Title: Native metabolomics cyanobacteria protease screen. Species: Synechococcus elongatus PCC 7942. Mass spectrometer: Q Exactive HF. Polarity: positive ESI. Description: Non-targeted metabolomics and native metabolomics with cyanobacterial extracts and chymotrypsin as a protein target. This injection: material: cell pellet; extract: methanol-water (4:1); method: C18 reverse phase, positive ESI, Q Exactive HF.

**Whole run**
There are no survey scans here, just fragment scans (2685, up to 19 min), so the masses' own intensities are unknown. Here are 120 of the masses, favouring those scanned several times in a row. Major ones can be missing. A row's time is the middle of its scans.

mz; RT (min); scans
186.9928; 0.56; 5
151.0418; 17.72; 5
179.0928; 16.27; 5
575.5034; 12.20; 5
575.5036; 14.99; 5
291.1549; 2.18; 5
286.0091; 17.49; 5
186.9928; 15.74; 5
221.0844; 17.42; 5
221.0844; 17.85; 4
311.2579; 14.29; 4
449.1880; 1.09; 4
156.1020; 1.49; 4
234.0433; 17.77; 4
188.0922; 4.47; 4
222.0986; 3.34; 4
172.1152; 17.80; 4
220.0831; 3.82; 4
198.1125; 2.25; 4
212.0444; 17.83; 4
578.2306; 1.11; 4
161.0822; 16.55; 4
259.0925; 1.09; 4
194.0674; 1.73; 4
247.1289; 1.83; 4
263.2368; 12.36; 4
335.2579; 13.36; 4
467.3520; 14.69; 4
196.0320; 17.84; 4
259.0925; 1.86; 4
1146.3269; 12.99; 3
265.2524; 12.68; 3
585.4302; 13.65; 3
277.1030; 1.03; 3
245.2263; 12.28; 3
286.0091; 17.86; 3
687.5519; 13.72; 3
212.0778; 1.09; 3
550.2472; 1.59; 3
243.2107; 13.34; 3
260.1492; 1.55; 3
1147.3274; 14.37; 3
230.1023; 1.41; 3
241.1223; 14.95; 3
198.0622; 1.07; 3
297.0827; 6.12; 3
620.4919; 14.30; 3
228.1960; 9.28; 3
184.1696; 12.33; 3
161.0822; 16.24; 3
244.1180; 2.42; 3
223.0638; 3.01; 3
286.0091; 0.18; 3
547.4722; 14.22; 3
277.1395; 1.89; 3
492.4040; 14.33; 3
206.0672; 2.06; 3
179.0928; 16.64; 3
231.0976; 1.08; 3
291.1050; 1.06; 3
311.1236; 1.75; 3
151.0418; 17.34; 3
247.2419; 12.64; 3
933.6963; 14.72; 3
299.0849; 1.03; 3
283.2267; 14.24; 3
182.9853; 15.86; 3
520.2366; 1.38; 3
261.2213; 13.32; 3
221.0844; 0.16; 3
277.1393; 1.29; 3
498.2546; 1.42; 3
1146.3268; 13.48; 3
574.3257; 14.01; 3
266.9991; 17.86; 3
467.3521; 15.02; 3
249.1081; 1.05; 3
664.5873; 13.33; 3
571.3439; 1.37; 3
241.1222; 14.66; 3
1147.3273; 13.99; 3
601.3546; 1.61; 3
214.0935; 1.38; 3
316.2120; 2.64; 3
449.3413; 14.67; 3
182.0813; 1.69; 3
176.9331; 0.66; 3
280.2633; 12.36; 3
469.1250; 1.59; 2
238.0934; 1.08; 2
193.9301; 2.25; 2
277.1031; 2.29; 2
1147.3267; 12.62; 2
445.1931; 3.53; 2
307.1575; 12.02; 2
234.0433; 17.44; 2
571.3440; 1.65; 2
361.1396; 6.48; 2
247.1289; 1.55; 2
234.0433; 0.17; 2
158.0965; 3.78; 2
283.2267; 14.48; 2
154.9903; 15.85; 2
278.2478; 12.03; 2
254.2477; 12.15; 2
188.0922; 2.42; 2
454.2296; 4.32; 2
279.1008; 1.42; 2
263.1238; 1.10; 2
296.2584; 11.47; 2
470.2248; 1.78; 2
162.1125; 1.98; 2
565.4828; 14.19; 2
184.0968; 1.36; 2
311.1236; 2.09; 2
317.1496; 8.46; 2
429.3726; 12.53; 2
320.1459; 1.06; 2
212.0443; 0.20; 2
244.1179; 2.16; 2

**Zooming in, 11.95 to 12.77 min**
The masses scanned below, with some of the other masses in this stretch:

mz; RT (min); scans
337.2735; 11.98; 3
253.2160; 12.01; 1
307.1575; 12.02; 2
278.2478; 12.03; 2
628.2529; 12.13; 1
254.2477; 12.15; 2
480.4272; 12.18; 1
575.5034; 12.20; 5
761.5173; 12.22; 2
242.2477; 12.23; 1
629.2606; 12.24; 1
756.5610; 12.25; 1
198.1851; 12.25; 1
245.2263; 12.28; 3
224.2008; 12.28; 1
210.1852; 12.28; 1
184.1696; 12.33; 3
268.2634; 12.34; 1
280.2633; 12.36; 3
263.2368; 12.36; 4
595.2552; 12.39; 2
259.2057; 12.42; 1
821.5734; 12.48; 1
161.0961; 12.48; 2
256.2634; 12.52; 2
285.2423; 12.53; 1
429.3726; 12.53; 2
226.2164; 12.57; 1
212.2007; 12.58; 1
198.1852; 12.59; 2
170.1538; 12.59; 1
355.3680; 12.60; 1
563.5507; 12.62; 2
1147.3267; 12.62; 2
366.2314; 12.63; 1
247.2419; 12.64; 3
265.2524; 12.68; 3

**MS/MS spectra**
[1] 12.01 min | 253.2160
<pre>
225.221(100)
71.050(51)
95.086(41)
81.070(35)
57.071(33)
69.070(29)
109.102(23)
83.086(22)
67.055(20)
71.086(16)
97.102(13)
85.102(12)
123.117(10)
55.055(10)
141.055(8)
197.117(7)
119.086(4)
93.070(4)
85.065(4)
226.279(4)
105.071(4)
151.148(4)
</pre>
The ion is C16H29O2+. Estimated probability 1.00. Class: Fatty Acyls.
Peaks:
55.055 = C4H7+
57.071 = C4H9+
67.055 = C5H7+
69.070 = C5H9+
71.050 = C4H7O+
71.086 = C5H11+
81.070 = C6H9+
83.086 = C6H11+
85.065 = C5H9O+
85.102 = C6H13+
93.070 = C7H9+
95.086 = C7H11+
97.102 = C7H13+
105.071 = C8H9+
109.102 = C8H13+
119.086 = C9H11+
123.117 = C9H15+
225.221 = C15H29O+ loss of CO

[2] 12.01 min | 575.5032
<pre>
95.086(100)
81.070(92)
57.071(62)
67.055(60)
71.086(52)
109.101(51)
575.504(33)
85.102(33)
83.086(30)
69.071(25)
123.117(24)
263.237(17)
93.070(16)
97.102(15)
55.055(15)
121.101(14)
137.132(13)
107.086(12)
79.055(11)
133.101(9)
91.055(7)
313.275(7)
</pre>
The ion is C37H67O4+. Estimated probability 1.00. Class: Glycerolipids.
Peaks:
55.055 = C4H7+
57.071 = C4H9+
67.055 = C5H7+
69.071 = C5H9+
71.086 = C5H11+
79.055 = C6H7+
81.070 = C6H9+
83.086 = C6H11+
85.102 = C6H13+
91.055 = C7H7+
93.070 = C7H9+
95.086 = C7H11+
97.102 = C7H13+
107.086 = C8H11+
109.101 = C8H13+
121.101 = C9H13+
123.117 = C9H15+
133.101 = C10H13+
137.132 = C10H17+
263.237 = C18H31O+
575.504 = C37H67O4+ (precursor)

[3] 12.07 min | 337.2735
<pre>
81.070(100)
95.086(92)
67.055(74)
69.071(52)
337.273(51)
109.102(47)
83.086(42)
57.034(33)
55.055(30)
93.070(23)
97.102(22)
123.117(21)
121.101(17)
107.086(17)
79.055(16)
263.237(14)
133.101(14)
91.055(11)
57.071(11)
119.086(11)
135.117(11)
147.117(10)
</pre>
Lipid MG 18:2 (C21H38O4, [M+H-H2O]+); chains and positions are not fixed. Estimated probability 0.91.
Peaks:
55.055 = C4H7+
57.034 = C3H5O+
57.071 = C4H9+
67.055 = C5H7+
69.071 = C5H9+
79.055 = C6H7+
81.070 = C6H9+
83.086 = C6H11+
91.055 = C7H7+
93.070 = C7H9+
95.086 = C7H11+
97.102 = C7H13+
107.086 = C8H11+
109.102 = C8H13+
119.086 = C9H11+
121.101 = C9H13+
123.117 = C9H15+
133.101 = C10H13+
135.117 = C10H15+
147.117 = C11H15+
263.237 = C18H31O+ loss of C3H6O2
337.273 = C21H37O3+ (precursor)

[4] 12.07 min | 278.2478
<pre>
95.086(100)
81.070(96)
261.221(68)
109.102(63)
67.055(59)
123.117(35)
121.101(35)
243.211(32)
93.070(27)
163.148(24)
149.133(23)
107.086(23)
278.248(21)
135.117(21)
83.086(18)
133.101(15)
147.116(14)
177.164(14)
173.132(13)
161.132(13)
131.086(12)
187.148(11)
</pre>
The ion is C18H32NO+. Estimated probability 0.96.
Peaks:
67.055 = C5H7+
81.070 = C6H9+
83.086 = C6H11+
93.070 = C7H9+
95.086 = C7H11+
107.086 = C8H11+
109.102 = C8H13+
121.101 = C9H13+
123.117 = C9H15+
131.086 = C10H11+
133.101 = C10H13+
135.117 = C10H15+
147.116 = C11H15+
149.133 = C11H17+
161.132 = C12H17+
163.148 = C12H19+
177.164 = C13H21+
243.211 = C18H27+ loss of H2O + NH3
261.221 = C18H29O+ loss of NH3
278.248 = C18H32NO+ (precursor)

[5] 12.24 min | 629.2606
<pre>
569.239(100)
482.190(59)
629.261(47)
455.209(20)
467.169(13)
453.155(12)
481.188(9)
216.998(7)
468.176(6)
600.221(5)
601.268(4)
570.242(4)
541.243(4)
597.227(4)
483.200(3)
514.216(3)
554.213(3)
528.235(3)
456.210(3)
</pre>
Tentative composition C34H37N4O8+. Estimated probability 0.56.
Peaks:
216.998 = C7H5O8+
453.155 = C25H25O8+
455.209 = C27H27N4O3+
467.169 = C24H25N3O7+•
569.239 = C32H33N4O6+ loss of C2H4O2
601.268 = C33H37N4O7+ loss of CO
629.261 = C34H37N4O8+ (precursor)

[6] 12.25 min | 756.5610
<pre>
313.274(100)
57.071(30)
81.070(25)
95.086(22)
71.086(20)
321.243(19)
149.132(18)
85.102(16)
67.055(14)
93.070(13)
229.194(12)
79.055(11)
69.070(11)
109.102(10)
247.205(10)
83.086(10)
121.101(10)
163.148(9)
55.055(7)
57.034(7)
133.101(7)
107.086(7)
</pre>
Level 3: MGDG 16:0_17:3 | C42H74O10 | [M+NH4]+.
Peaks:
55.055 = C4H7+
57.034 = C3H5O+
57.071 = C4H9+
67.055 = C5H7+
69.070 = C5H9+
71.086 = C5H11+
79.055 = C6H7+
81.070 = C6H9+
83.086 = C6H11+
85.102 = C6H13+
93.070 = C7H9+
95.086 = C7H11+
107.086 = C8H11+
109.102 = C8H13+
121.101 = C9H13+
133.101 = C10H13+
149.132 = C11H17+
163.148 = C12H19+
313.274 = C19H37O3+
321.243 = C20H33O3+

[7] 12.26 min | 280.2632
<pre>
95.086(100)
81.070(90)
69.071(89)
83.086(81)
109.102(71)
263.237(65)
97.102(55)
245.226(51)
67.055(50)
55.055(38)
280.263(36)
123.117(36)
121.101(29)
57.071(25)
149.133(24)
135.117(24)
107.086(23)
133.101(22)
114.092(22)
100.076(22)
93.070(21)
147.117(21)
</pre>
Tentatively the lipid FA 18:2 amide (C18H33NO, [M+H]+). Estimated probability 0.66.
Peaks:
55.055 = C4H7+
57.071 = C4H9+
67.055 = C5H7+
69.071 = C5H9+
81.070 = C6H9+
83.086 = C6H11+
93.070 = C7H9+
95.086 = C7H11+
97.102 = C7H13+
100.076 = C5H10NO+
107.086 = C8H11+
109.102 = C8H13+
114.092 = C6H12NO+
121.101 = C9H13+
123.117 = C9H15+
133.101 = C10H13+
135.117 = C10H15+
147.117 = C11H15+
149.133 = C11H17+
245.226 = C18H29+ loss of H2O + NH3
263.237 = C18H31O+ loss of NH3
280.263 = C18H34NO+ (precursor)

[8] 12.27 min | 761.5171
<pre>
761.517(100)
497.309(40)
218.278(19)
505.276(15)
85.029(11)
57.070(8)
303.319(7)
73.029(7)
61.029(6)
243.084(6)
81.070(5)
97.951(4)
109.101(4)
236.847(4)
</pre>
Appears at about the same time as scan 6, and the two masses fit one molecule, C42H74O10, as [M+NH4]+ there and [M+Na]+ here. Without that clue: Fragments with one fitting formula: 85.029 C4H5O2+, 81.070 C6H9+, 73.029 C3H5O2+, 57.070 C4H9+. No formula scored well. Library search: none.

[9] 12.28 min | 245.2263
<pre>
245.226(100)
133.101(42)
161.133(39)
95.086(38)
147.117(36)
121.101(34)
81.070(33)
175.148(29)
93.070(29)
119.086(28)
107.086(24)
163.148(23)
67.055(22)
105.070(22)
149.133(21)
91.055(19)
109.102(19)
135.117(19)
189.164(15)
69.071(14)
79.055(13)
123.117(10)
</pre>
The ion is C18H29+. Estimated probability 1.00.
Peaks:
67.055 = C5H7+
69.071 = C5H9+
79.055 = C6H7+
81.070 = C6H9+
91.055 = C7H7+
93.070 = C7H9+
95.086 = C7H11+
105.070 = C8H9+
107.086 = C8H11+
109.102 = C8H13+
119.086 = C9H11+
121.101 = C9H13+
123.117 = C9H15+
133.101 = C10H13+
135.117 = C10H15+
147.117 = C11H15+ loss of C7H14
149.133 = C11H17+ loss of C7H12
161.133 = C12H17+ loss of C6H12
163.148 = C12H19+ loss of C6H10
175.148 = C13H19+ loss of C5H10
189.164 = C14H21+ loss of C4H8
245.226 = C18H29+ (precursor)

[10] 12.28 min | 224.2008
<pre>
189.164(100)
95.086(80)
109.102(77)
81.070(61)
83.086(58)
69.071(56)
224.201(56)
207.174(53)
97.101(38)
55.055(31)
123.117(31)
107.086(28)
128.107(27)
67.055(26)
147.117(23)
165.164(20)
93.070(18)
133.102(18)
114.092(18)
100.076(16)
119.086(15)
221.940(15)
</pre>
The ion is C14H26NO+. Estimated probability 0.98.
Peaks:
55.055 = C4H7+
67.055 = C5H7+
69.071 = C5H9+
81.070 = C6H9+
83.086 = C6H11+
93.070 = C7H9+
95.086 = C7H11+
97.101 = C7H13+
100.076 = C5H10NO+
107.086 = C8H11+
109.102 = C8H13+
114.092 = C6H12NO+
119.086 = C9H11+
123.117 = C9H15+
128.107 = C7H14NO+ loss of C7H12
147.117 = C11H15+
165.164 = C12H21+ loss of C2H5NO
189.164 = C14H21+ loss of H2O + NH3
207.174 = C14H23O+ loss of NH3
224.201 = C14H26NO+ (precursor)

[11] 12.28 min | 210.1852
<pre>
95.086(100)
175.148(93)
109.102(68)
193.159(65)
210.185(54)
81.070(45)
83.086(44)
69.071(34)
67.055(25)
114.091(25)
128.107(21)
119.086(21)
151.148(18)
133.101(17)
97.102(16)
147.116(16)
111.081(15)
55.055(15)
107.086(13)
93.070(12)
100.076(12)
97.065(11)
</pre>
The ion is C13H24NO+. Estimated probability 0.96.
Peaks:
55.055 = C4H7+
67.055 = C5H7+
69.071 = C5H9+
81.070 = C6H9+
83.086 = C6H11+
93.070 = C7H9+
95.086 = C7H11+
97.065 = C6H9O+
97.102 = C7H13+
100.076 = C5H10NO+
107.086 = C8H11+
109.102 = C8H13+
111.081 = C7H11O+ loss of C6H13N
114.091 = C6H12NO+ loss of C7H12
128.107 = C7H14NO+ loss of C6H10
133.101 = C10H13+
147.116 = C11H15+
151.148 = C11H19+ loss of C2H5NO
175.148 = C13H19+ loss of H2O + NH3
193.159 = C13H21O+ loss of NH3
210.185 = C13H24NO+ (precursor)

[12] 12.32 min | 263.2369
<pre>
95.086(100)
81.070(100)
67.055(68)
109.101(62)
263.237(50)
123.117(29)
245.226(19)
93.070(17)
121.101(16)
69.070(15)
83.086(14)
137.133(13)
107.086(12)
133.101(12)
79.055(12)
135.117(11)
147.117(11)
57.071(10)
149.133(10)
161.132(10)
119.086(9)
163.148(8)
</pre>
Appears at about the same time as scan 7, and together they fit one molecule, C18H33NO, as [M+H]+ there and [M+H-NH3]+ here. So this ion is probably C18H31O+.
Peaks:
57.071 = C4H9+
67.055 = C5H7+
69.070 = C5H9+
79.055 = C6H7+
81.070 = C6H9+
83.086 = C6H11+
93.070 = C7H9+
95.086 = C7H11+
107.086 = C8H11+
109.101 = C8H13+
119.086 = C9H11+
121.101 = C9H13+
123.117 = C9H15+
133.101 = C10H13+
135.117 = C10H15+
137.133 = C10H17+
147.117 = C11H15+
149.133 = C11H17+
161.132 = C12H17+
163.148 = C12H19+
245.226 = C18H29+ loss of H2O
263.237 = C18H31O+ (precursor)

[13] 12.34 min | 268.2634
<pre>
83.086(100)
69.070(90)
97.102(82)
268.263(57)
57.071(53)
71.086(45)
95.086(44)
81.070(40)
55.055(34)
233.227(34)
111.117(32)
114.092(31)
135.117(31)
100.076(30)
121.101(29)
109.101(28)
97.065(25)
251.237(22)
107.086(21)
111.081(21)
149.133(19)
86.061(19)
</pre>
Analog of FA 18:1 amide; mass difference -14.0157, -CH2. (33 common, 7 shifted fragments) So [M+H]+ of C17H33NO. Most simply one CH2 fewer (demethylated form or lower homolog), position undetermined.
Peaks:
55.055 = C4H7+
57.071 = C4H9+
69.070 = C5H9+
71.086 = C5H11+
81.070 = C6H9+
83.086 = C6H11+
86.061 = C4H8NO+
95.086 = C7H11+
97.065 = C6H9O+
97.102 = C7H13+
100.076 = C5H10NO+
107.086 = C8H11+
109.101 = C8H13+
111.081 = C7H11O+
111.117 = C8H15+
114.092 = C6H12NO+
121.101 = C9H13+
135.117 = C10H15+
233.227 = C17H29+ loss of H2O + NH3
251.237 = C17H31O+ loss of NH3
268.263 = C17H34NO+ (precursor)

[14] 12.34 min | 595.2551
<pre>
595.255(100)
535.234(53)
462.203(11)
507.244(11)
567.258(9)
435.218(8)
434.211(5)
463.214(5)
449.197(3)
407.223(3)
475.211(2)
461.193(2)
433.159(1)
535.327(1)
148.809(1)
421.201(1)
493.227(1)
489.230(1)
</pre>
Tentative composition C34H35N4O6+. Another ion of the same compound would help confirm this. Estimated probability 0.71.
Peaks:
462.203 = C26H28N3O5+
463.214 = C29H27N4O2+
535.234 = C32H31N4O4+ loss of C2H4O2
595.255 = C34H35N4O6+ (precursor)

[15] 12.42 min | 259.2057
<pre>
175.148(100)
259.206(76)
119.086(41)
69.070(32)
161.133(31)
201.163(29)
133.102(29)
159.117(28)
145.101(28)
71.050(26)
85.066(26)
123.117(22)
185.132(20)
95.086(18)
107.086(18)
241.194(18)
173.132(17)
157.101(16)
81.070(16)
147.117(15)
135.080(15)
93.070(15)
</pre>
The ion is C18H27O+. Estimated probability 1.00. Class: Prenol lipids.
Peaks:
69.070 = C5H9+
71.050 = C4H7O+
81.070 = C6H9+
85.066 = C5H9O+
93.070 = C7H9+
95.086 = C7H11+
107.086 = C8H11+
119.086 = C9H11+
123.117 = C9H15+
133.102 = C10H13+
135.080 = C9H11O+
145.101 = C11H13+
147.117 = C11H15+
157.101 = C12H13+
159.117 = C12H15+
161.133 = C12H17+ loss of C6H10O
173.132 = C13H17+ loss of C5H10O
175.148 = C13H19+ loss of C5H8O
185.132 = C14H17+ loss of C4H10O
201.163 = C15H21+ loss of C3H6O
259.206 = C18H27O+ (precursor)

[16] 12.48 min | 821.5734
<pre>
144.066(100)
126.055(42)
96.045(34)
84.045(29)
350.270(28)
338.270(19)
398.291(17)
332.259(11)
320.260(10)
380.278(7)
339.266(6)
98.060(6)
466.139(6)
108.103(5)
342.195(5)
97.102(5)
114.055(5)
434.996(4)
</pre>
Fragments with one fitting formula: 144.066 C6H10NO3+, 126.055 C6H8NO2+, 98.060 C5H8NO+, 97.102 C7H13+, 96.045 C5H6NO+, 84.045 C4H6NO+. No formula scored well. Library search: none.

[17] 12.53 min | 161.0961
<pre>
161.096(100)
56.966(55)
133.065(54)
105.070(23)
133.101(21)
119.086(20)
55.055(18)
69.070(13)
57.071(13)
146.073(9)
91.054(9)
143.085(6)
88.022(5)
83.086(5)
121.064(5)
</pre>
The ion is C11H13O+. Estimated probability 0.99.
Peaks:
55.055 = C4H7+
57.071 = C4H9+
69.070 = C5H9+ loss of C6H4O
91.054 = C7H7+ loss of C4H6O
105.070 = C8H9+ loss of C3H4O
119.086 = C9H11+ loss of C2H2O
121.064 = C8H9O+ loss of C3H4
133.065 = C9H9O+ loss of C2H4
133.101 = C10H13+ loss of CO
143.085 = C11H11+ loss of H2O
146.073 = C10H10O+•
161.096 = C11H13O+ (precursor)

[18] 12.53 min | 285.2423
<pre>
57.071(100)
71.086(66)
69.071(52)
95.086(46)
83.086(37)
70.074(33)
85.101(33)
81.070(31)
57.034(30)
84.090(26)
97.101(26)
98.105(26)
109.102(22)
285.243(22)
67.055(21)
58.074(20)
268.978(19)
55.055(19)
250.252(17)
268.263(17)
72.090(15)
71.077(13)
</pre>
The ion is C17H33O3+. Estimated probability 1.00.
Peaks:
55.055 = C4H7+
57.034 = C3H5O+
57.071 = C4H9+
67.055 = C5H7+
69.071 = C5H9+
71.086 = C5H11+
81.070 = C6H9+
83.086 = C6H11+
85.101 = C6H13+
95.086 = C7H11+
97.101 = C7H13+
109.102 = C8H13+
285.243 = C17H33O3+ (precursor)

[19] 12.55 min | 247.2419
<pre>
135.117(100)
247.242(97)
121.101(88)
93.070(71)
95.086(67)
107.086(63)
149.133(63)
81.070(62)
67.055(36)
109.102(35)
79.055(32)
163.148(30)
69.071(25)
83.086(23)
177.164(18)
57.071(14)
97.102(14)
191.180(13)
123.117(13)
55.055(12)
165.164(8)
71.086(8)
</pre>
The ion is C18H31+. Estimated probability 1.00.
Peaks:
55.055 = C4H7+
57.071 = C4H9+
67.055 = C5H7+
69.071 = C5H9+
71.086 = C5H11+
79.055 = C6H7+
81.070 = C6H9+
83.086 = C6H11+
93.070 = C7H9+
95.086 = C7H11+
97.102 = C7H13+
107.086 = C8H11+
109.102 = C8H13+
121.101 = C9H13+
123.117 = C9H15+
135.117 = C10H15+
149.133 = C11H17+ loss of C7H14
163.148 = C12H19+ loss of C6H12
165.164 = C12H21+ loss of C6H10
177.164 = C13H21+ loss of C5H10
191.180 = C14H23+ loss of C4H8
247.242 = C18H31+ (precursor)

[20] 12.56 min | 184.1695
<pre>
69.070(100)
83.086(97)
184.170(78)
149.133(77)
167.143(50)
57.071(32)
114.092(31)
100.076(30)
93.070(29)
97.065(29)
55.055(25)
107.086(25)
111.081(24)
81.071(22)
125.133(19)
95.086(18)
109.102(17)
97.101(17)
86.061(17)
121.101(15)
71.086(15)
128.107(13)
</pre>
The ion is C11H22NO+. Estimated probability 0.99.
Peaks:
55.055 = C4H7+
57.071 = C4H9+
69.070 = C5H9+
71.086 = C5H11+
81.071 = C6H9+
83.086 = C6H11+
86.061 = C4H8NO+ loss of C7H14
93.070 = C7H9+
95.086 = C7H11+ loss of C4H11NO
97.065 = C6H9O+ loss of C5H13N
97.101 = C7H13+ loss of C4H9NO
100.076 = C5H10NO+ loss of C6H12
107.086 = C8H11+
109.102 = C8H13+ loss of C3H9NO
111.081 = C7H11O+ loss of C4H11N
114.092 = C6H12NO+ loss of C5H10
121.101 = C9H13+
125.133 = C9H17+ loss of C2H5NO
128.107 = C7H14NO+ loss of C4H8
149.133 = C11H17+ loss of H2O + NH3
167.143 = C11H19O+ loss of NH3
184.170 = C11H22NO+ (precursor)
Ranked candidates for C11H23NO2 [M+H-H2O]+:
3-hydroxyundecanamide, CCCCCCCCC(O)CC(N)=O (23%)
none of these (77%)

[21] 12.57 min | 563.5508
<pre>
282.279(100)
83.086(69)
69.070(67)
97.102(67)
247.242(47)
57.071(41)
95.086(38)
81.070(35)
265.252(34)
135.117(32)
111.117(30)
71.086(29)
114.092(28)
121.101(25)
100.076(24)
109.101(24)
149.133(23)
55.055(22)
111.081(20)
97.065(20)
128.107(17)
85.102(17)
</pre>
The ion is C36H71N2O2+. Estimated probability 1.00. Class: Fatty Acyls.
Peaks:
55.055 = C4H7+
57.071 = C4H9+
69.070 = C5H9+
71.086 = C5H11+
81.070 = C6H9+
83.086 = C6H11+
85.102 = C6H13+
95.086 = C7H11+
97.065 = C6H9O+
97.102 = C7H13+
100.076 = C5H10NO+
109.101 = C8H13+
111.081 = C7H11O+
111.117 = C8H15+
114.092 = C6H12NO+
121.101 = C9H13+
128.107 = C7H14NO+
135.117 = C10H15+
149.133 = C11H17+
247.242 = C18H31+
265.252 = C18H33O+
282.279 = C18H36NO+

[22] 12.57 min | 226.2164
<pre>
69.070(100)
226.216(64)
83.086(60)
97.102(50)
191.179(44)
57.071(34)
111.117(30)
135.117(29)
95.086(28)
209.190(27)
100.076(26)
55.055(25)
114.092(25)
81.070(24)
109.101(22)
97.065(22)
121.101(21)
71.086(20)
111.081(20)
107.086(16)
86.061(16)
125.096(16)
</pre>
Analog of FA 18:1 amide; mass difference -56.0626, -C4H8. (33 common, 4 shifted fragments) So [M+H]+ of C14H27NO. Probably C4H8 fewer (shorter chain); the site is not known.
Peaks:
55.055 = C4H7+
57.071 = C4H9+
69.070 = C5H9+
71.086 = C5H11+
81.070 = C6H9+
83.086 = C6H11+
86.061 = C4H8NO+
95.086 = C7H11+
97.065 = C6H9O+
97.102 = C7H13+
100.076 = C5H10NO+
107.086 = C8H11+
109.101 = C8H13+
111.081 = C7H11O+
111.117 = C8H15+
114.092 = C6H12NO+
121.101 = C9H13+
125.096 = C8H13O+
191.179 = C14H23+ loss of H2O + NH3
209.190 = C14H25O+ loss of NH3
226.216 = C14H28NO+ (precursor)

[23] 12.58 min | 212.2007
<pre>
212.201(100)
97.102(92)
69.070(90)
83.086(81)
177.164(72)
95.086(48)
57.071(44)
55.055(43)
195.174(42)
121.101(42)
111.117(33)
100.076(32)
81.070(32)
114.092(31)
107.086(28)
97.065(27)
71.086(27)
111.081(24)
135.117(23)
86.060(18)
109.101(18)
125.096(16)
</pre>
The ion is C13H26NO+. Estimated probability 1.00.
Peaks:
55.055 = C4H7+
57.071 = C4H9+
69.070 = C5H9+
71.086 = C5H11+
81.070 = C6H9+
83.086 = C6H11+
86.060 = C4H8NO+
95.086 = C7H11+
97.065 = C6H9O+
97.102 = C7H13+
100.076 = C5H10NO+
107.086 = C8H11+
109.101 = C8H13+
111.081 = C7H11O+
111.117 = C8H15+
114.092 = C6H12NO+ loss of C7H14
125.096 = C8H13O+ loss of C5H13N
135.117 = C10H15+
177.164 = C13H21+ loss of H2O + NH3
195.174 = C13H23O+ loss of NH3
212.201 = C13H26NO+ (precursor)

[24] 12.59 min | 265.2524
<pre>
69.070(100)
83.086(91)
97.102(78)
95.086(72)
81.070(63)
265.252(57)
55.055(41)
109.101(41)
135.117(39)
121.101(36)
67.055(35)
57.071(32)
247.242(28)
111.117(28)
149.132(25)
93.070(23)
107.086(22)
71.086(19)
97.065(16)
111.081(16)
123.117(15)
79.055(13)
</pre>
The ion is C18H33O+. Estimated probability 1.00. Class: Fatty Acyls.
Peaks:
55.055 = C4H7+
57.071 = C4H9+
67.055 = C5H7+
69.070 = C5H9+
71.086 = C5H11+
79.055 = C6H7+
81.070 = C6H9+
83.086 = C6H11+
93.070 = C7H9+
95.086 = C7H11+
97.065 = C6H9O+
97.102 = C7H13+
107.086 = C8H11+
109.101 = C8H13+
111.081 = C7H11O+
111.117 = C8H15+
121.101 = C9H13+
123.117 = C9H15+
135.117 = C10H15+
149.132 = C11H17+
247.242 = C18H31+ loss of H2O
265.252 = C18H33O+ (precursor)

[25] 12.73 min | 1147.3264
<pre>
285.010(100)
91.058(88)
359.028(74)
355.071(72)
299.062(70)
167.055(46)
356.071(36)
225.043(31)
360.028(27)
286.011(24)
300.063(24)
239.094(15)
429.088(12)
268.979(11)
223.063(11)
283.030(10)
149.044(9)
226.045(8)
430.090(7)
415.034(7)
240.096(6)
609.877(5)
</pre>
Reads as siloxane background ion. Estimated probability 0.95.

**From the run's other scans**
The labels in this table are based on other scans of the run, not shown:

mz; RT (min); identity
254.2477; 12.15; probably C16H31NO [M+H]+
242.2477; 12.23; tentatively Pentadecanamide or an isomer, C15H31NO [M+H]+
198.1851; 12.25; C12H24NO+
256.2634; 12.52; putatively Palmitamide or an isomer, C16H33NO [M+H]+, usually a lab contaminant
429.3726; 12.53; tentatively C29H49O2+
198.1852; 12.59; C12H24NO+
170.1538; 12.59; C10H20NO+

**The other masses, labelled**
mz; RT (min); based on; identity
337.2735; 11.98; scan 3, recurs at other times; MG 18:2, C21H38O4 [M+H-H2O]+ (perhaps background, or a peak's tail)
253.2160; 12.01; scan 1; C16H29O2+
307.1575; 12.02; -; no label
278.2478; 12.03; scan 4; C18H32NO+
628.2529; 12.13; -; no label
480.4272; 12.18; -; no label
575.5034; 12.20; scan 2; C37H67O4+
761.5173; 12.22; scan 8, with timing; probably [M+Na]+ of the molecule that gives 756.5610 (MGDG 16:0_17:3)
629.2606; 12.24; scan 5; tentatively C34H37N4O8+
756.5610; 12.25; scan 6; MGDG 16:0_17:3, C42H74O10 [M+NH4]+
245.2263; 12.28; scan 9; C18H29+
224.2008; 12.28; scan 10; C14H26NO+
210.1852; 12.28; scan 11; C13H24NO+
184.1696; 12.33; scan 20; C11H22NO+
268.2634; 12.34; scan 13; probably C17H33NO [M+H]+
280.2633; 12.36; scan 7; tentatively FA 18:2 amide, C18H33NO [M+H]+
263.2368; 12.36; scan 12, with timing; probably [M+H-NH3]+ of the molecule that gives 280.2633 (tentatively FA 18:2 amide)
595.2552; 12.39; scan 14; tentatively C34H35N4O6+
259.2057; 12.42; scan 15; C18H27O+
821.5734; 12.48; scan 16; no label
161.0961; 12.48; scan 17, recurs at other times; C11H13O+ (perhaps background, or a peak's tail)
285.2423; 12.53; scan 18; C17H33O3+
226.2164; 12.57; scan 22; probably C14H27NO [M+H]+
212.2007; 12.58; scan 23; C13H26NO+
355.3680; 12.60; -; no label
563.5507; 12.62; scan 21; C36H71N2O2+
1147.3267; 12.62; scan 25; probably a siloxane background ion
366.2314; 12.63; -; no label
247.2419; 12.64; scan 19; C18H31+
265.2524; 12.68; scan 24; C18H33O+

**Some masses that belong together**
- At 12.25 min, 2 masses probably come from one molecule, MGDG 16:0_17:3 (C42H74O10): 756.5610 [M+NH4]+ and 761.5173 [M+Na]+.
- At 12.36 min, 2 masses probably come from one molecule, tentatively FA 18:2 amide (C18H33NO): 280.2633 [M+H]+ and 263.2368 [M+H-NH3]+.